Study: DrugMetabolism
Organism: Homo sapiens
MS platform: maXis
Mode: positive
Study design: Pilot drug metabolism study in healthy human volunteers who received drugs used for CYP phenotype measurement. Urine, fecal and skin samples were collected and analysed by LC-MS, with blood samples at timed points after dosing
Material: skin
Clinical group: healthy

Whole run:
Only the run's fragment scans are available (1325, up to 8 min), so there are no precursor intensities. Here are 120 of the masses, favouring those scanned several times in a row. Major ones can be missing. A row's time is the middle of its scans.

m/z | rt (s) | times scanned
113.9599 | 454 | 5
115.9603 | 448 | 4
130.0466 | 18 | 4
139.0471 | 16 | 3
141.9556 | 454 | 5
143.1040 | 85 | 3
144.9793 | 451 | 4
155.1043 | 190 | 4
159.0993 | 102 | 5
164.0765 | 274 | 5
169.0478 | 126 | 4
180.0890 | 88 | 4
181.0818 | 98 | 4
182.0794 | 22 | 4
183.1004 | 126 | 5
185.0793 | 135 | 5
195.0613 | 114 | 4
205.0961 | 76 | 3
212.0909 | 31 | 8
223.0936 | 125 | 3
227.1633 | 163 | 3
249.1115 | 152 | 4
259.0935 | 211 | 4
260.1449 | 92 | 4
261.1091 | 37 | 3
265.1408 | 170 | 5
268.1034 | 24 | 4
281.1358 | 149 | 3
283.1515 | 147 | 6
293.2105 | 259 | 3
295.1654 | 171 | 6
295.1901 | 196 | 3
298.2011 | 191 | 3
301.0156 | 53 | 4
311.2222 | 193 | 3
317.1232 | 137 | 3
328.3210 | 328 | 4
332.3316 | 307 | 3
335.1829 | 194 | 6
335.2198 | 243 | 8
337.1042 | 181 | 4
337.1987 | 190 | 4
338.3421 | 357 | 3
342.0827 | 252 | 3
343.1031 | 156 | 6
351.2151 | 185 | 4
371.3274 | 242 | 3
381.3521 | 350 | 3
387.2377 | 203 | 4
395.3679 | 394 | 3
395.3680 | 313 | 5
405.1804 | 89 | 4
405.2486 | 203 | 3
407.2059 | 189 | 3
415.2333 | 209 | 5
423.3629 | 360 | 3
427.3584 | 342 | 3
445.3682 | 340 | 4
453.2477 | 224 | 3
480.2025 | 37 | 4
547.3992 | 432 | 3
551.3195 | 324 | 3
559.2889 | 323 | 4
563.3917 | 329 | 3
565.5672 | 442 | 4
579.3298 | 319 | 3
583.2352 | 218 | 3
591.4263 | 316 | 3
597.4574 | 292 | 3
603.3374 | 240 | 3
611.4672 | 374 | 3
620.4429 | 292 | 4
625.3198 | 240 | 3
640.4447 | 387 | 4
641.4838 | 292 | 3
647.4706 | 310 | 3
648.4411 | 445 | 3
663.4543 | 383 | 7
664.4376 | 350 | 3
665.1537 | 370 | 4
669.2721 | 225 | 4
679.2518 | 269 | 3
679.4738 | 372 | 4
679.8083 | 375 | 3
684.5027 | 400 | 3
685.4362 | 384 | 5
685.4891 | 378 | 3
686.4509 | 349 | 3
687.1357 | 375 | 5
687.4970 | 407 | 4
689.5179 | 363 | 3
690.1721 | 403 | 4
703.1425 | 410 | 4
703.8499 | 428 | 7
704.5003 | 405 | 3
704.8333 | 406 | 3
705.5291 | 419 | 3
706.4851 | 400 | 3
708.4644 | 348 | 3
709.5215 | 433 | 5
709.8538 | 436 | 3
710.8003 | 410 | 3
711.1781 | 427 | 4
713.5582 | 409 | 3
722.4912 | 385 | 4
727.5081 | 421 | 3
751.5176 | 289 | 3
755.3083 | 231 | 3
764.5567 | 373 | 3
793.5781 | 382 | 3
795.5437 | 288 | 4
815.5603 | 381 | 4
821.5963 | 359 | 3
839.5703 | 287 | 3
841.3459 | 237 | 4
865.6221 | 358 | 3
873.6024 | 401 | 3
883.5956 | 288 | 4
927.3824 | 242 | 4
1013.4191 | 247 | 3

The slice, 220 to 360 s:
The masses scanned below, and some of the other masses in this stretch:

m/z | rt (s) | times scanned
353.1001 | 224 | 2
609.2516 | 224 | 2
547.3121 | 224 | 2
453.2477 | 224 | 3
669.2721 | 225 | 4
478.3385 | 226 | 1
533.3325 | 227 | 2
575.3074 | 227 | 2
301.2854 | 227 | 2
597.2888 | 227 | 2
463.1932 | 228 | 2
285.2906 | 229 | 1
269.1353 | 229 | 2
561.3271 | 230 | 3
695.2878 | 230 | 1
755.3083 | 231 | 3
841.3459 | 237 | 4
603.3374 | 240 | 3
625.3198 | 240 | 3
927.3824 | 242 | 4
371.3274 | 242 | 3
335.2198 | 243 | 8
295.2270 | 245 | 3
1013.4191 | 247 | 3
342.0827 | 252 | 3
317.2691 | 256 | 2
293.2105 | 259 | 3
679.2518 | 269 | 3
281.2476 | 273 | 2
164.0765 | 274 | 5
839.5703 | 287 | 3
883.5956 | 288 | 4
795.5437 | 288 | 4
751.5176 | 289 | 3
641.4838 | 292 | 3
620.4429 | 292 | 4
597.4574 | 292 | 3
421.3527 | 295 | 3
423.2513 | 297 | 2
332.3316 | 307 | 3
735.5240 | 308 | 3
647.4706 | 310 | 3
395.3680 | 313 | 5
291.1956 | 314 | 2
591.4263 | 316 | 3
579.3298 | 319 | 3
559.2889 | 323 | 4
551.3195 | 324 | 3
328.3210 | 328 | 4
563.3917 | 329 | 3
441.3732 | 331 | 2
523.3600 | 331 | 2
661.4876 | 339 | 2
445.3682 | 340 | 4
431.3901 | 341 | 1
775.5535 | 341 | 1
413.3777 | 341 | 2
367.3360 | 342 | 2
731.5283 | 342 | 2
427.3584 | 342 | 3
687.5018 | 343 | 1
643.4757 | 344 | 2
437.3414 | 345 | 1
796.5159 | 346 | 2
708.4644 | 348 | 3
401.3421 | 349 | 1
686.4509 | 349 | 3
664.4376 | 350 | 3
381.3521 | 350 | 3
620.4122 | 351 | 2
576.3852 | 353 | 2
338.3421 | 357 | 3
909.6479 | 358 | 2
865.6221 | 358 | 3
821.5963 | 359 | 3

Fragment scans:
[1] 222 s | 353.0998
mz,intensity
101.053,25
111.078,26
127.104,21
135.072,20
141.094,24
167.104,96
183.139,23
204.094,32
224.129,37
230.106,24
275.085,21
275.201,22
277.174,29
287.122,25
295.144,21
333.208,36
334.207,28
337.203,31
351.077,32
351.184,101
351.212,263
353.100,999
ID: Composition C18H18NaO6+; not identified further. Another ion of the same compound would help confirm this.

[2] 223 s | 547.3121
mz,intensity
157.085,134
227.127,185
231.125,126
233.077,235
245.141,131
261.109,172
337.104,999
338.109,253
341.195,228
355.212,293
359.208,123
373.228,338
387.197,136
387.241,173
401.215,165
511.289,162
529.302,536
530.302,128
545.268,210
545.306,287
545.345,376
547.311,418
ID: Losses from the precursor: H2O to 529.302, 2 H2O to 511.289.

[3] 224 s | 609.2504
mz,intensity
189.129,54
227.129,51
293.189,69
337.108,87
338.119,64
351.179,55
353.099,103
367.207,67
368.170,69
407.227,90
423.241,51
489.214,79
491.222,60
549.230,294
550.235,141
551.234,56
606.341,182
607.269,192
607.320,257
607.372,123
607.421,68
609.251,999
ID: Tentative composition C28H42NaO13+. This scan alone may not settle the call.

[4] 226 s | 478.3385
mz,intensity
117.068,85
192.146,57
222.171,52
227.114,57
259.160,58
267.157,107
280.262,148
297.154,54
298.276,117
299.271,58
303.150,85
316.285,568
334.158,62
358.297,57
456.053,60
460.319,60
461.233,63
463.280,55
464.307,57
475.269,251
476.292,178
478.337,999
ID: Tentative composition C24H48NO8+. This scan alone may not settle the call.

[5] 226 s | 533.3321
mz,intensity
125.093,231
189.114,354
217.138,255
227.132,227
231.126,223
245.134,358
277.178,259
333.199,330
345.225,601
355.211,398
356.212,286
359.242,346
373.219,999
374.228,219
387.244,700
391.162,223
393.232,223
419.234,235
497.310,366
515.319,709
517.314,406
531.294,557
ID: Tentative composition C27H49O10+. This scan alone may not settle the call.

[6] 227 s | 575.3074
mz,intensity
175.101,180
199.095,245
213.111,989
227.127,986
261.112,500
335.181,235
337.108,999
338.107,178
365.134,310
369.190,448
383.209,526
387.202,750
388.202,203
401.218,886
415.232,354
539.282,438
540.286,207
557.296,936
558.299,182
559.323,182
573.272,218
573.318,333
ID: Composition C28H47O12+; not identified further. Class: Glycerolipids. This scan alone may not settle the call.
Peak assignments: 199.095: C10H15O4+; 213.111: C11H17O4+; 227.127: C12H19O4+; 261.112: C15H17O4+; 335.181: C19H27O5+; 369.190: C19H29O7+; 383.209: C20H31O7+; 387.202: C19H31O8+; 401.218: C20H33O8+; 415.232: C21H35O8+; 539.282: C28H43O10+; 557.296: C28H45O11+

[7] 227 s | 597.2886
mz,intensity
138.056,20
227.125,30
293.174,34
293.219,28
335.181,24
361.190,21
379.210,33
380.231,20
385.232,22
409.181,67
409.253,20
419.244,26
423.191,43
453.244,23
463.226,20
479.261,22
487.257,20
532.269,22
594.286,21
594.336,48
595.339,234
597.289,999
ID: Composition C28H46NaO12+; not identified further. Another ion of the same compound would help confirm this.

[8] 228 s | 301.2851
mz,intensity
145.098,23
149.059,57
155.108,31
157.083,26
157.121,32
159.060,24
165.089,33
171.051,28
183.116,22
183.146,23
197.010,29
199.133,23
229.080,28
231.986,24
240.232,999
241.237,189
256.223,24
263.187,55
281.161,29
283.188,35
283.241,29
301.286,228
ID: Likely lauramidopropyl dimethylamine oxide, CCCCCCCCCCCC(=O)NCCC[N+](C)(C)[O-] or a close isomer (C17H36N2O2, [M+H]+). Class: Fatty Acyls.
Peak assignments: 240.232: C15H30NO+; 301.286: C17H37N2O2+ (precursor)

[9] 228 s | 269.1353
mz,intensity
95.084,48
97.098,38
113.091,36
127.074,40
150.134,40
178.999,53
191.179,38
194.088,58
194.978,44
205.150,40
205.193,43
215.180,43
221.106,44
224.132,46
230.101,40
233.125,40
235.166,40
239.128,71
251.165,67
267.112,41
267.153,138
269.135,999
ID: Tentative composition C14H21O5+. This scan alone may not settle the call.

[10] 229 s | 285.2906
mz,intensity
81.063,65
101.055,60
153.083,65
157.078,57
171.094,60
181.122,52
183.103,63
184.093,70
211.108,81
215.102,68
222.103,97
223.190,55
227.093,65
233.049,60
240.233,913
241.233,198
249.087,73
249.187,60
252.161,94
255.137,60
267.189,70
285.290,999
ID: Ion C17H37N2O+, likely [M+H]+ of C17H36N2O; structure open. This scan alone may not settle the call.
Peak assignments: 240.233: C15H30NO+; 285.290: C17H37N2O+ (precursor)

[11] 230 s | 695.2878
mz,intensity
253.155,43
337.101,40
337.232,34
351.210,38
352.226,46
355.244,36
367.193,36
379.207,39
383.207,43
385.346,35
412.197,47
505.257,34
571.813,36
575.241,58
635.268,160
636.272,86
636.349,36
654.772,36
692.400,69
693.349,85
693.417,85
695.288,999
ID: Tentative composition C32H48NaO15+.
Peak assignments: 337.232: C18H34NaO4+; 367.193: C16H31O9+; 383.207: C20H31O7+; 695.288: C32H48NaO15+ (precursor)

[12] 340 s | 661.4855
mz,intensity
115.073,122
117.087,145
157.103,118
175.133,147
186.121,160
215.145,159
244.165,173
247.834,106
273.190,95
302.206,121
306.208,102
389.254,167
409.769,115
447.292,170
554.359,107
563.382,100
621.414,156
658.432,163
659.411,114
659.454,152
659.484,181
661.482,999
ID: Composition C34H70NaO10+; not identified further. Another ion of the same compound would help confirm this.

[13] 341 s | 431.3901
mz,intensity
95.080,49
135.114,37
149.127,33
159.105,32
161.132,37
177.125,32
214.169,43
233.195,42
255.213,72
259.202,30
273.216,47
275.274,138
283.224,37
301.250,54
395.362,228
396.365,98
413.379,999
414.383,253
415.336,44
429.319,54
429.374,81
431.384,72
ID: Tentative composition C29H51O2+.
Peak assignments: 275.274: C20H35+; 301.250: C21H33O+; 395.362: C29H47+; 413.379: C29H49O+; 431.384: C29H51O2+ (precursor)

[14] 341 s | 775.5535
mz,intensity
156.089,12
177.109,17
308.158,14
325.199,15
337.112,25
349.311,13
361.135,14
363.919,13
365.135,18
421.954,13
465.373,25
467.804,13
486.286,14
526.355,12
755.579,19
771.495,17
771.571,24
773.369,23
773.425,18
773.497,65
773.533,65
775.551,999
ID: Tentative composition C45H77NO7P+. The selected precursor is its M+1 isotope peak.

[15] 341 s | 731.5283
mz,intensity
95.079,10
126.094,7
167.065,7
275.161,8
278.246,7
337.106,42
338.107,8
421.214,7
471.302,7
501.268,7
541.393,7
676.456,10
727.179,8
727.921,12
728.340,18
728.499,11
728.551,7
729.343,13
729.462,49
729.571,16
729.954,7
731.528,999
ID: Tentative composition C38H76NaO11+. Another ion of the same compound would help confirm this.

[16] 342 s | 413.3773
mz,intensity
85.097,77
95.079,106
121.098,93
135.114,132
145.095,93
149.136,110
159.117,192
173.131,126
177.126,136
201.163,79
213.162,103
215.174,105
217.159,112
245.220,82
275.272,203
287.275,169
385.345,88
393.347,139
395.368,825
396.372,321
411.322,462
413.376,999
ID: Tentative composition C29H49O+.
Peak assignments: 159.117: C12H15+; 173.131: C13H17+; 177.126: C12H17O+; 201.163: C15H21+; 213.162: C16H21+; 217.159: C15H21O+; 275.272: C20H35+; 287.275: C21H35+; 385.345: C27H45O+; 395.368: C29H47+; 413.376: C29H49O+ (precursor)

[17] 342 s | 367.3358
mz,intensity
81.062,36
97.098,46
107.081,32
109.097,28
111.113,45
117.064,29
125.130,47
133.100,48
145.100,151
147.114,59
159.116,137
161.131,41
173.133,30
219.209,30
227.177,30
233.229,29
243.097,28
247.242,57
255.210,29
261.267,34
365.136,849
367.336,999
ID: Composition C27H43+; not identified further.

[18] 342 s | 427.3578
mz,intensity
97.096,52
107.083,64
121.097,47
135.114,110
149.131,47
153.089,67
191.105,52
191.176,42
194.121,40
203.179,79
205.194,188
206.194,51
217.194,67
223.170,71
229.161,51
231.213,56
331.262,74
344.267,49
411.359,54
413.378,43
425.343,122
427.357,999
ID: Tentative composition C29H47O2+.

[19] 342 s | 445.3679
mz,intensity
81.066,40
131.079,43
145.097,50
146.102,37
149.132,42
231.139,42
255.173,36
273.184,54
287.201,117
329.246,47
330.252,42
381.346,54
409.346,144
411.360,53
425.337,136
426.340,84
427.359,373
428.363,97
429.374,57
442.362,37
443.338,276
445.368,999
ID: Tentative composition C29H49O3+.
Peak assignments: 149.132: C11H17+; 231.139: C15H19O2+; 273.184: C18H25O2+; 287.201: C19H27O2+; 329.246: C22H33O2+; 381.346: C28H45+; 409.346: C29H45O+; 427.359: C29H47O2+; 445.368: C29H49O3+ (precursor)

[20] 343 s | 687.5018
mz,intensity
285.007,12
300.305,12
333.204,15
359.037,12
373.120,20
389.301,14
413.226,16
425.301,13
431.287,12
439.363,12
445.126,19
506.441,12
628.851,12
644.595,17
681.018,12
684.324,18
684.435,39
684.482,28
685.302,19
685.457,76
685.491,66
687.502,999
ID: Tentative composition C36H72NaO10+. Another ion of the same compound would help confirm this.

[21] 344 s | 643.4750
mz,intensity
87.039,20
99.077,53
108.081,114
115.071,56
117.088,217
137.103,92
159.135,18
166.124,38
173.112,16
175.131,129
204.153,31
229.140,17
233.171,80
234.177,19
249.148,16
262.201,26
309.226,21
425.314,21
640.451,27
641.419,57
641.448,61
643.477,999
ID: Tentative composition C36H67O9+. This scan alone may not settle the call.

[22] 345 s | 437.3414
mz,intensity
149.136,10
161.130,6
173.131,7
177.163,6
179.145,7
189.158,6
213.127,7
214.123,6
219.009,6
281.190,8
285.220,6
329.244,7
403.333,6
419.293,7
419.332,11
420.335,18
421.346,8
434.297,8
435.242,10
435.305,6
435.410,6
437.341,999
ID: Tentative composition C30H45O2+.

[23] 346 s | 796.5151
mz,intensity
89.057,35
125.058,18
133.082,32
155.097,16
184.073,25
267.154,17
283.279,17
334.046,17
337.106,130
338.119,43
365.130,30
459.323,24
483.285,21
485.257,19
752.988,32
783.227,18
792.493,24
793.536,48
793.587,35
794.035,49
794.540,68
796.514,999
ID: Tentative composition C45H76NNaO7P+. Another ion of the same compound would help confirm this.

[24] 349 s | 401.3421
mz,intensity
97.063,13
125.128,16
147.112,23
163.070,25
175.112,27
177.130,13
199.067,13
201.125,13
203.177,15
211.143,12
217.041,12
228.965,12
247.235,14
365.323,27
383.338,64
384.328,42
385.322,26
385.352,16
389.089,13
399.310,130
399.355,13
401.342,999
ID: Composition C27H45O2+; not identified further. This scan alone may not settle the call.

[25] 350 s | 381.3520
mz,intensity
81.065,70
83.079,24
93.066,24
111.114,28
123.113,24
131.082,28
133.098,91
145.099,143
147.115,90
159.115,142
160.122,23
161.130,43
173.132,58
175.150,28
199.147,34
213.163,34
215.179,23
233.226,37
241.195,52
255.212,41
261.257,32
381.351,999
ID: Ion C28H45+, likely [M+H-2H2O]+ of C28H48O2; structure open. Class: Steroids and steroid derivatives.
Peak assignments: 145.099: C11H13+; 147.115: C11H15+; 159.115: C12H15+; 161.130: C12H17+; 173.132: C13H17+; 199.147: C15H19+; 213.163: C16H21+; 215.179: C16H23+; 233.226: C17H29+; 241.195: C18H25+; 255.212: C19H27+; 261.257: C19H33+; 381.351: C28H45+ (precursor)
Structure candidates for C28H48O2 [M+H-2H2O]+, most likely first: CC(C)C(C)CCC(C)C1CCC2C3C(O)C=C4CC(O)CCC4(C)C3CCC12C, p=0.10; not listed, p=0.90

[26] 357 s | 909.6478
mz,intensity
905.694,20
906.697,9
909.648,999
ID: Tentative composition C46H94NaO15+. Another ion of the same compound would help confirm this.

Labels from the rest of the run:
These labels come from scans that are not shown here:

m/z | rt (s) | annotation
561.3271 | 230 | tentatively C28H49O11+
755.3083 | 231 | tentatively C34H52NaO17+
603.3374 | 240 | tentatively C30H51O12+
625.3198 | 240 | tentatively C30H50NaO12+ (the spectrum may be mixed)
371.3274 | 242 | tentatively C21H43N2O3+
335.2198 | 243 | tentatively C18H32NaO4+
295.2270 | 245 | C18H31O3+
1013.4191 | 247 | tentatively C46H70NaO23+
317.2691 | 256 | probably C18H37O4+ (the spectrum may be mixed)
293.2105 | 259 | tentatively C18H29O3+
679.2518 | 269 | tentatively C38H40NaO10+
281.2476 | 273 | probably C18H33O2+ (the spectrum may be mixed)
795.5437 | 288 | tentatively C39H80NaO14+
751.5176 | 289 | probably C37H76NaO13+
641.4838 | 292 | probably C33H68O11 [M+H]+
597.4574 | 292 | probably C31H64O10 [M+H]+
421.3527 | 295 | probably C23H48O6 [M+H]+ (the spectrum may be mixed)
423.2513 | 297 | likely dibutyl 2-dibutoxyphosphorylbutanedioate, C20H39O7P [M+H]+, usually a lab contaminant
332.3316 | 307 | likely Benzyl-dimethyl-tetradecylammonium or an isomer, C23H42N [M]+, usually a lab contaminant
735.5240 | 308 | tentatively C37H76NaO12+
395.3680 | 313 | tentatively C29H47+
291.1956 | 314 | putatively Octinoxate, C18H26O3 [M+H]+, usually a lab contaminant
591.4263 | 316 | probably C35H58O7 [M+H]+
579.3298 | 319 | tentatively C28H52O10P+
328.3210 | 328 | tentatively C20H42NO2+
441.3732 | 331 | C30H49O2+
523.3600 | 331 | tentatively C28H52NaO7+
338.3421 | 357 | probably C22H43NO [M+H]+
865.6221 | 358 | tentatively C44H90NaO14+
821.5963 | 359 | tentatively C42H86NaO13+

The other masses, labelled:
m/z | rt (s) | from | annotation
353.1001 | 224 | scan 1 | probably C18H18NaO6+
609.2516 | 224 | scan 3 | tentatively C28H42NaO13+
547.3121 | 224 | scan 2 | no label
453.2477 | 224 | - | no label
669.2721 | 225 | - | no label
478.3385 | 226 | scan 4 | tentatively C24H48NO8+
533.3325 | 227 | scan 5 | tentatively C27H49O10+
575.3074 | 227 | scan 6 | probably C28H47O12+
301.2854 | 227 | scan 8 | likely lauramidopropyl dimethylamine oxide or an isomer, C17H36N2O2 [M+H]+, usually a lab contaminant
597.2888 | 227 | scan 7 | probably C28H46NaO12+
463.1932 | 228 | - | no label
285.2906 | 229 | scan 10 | probably C17H36N2O [M+H]+
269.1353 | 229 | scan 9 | tentatively C14H21O5+
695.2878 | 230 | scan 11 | tentatively C32H48NaO15+
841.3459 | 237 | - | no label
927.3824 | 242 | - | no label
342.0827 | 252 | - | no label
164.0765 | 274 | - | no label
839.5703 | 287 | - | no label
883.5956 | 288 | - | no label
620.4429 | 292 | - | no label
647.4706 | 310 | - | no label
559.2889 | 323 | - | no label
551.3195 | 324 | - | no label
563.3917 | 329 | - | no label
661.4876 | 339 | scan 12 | probably C34H70NaO10+
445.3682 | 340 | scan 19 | tentatively C29H49O3+
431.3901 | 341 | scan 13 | tentatively C29H51O2+
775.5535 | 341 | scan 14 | perhaps an isotope peak of C45H77NO7P+
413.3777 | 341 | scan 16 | tentatively C29H49O+
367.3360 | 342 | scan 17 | probably C27H43+
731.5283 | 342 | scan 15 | tentatively C38H76NaO11+
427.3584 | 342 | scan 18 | tentatively C29H47O2+
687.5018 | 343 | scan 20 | tentatively C36H72NaO10+
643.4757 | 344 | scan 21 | tentatively C36H67O9+
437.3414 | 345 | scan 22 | tentatively C30H45O2+
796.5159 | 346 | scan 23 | tentatively C45H76NNaO7P+, in a PEG-type series, so probably a contaminant
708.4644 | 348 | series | likely a PEG-type polymer or detergent, in a series 44.026 Da apart in neutral mass
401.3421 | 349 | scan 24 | probably C27H45O2+
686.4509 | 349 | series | likely a PEG-type polymer or detergent, in a series 44.026 Da apart in neutral mass
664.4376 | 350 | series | likely a PEG-type polymer or detergent, in a series 44.026 Da apart in neutral mass
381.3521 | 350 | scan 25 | probably C28H48O2 [M+H-2H2O]+
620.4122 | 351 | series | likely a PEG-type polymer or detergent, in a series 44.026 Da apart in neutral mass
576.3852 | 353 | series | likely a PEG-type polymer or detergent, in a series 44.026 Da apart in neutral mass
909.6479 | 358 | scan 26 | tentatively C46H94NaO15+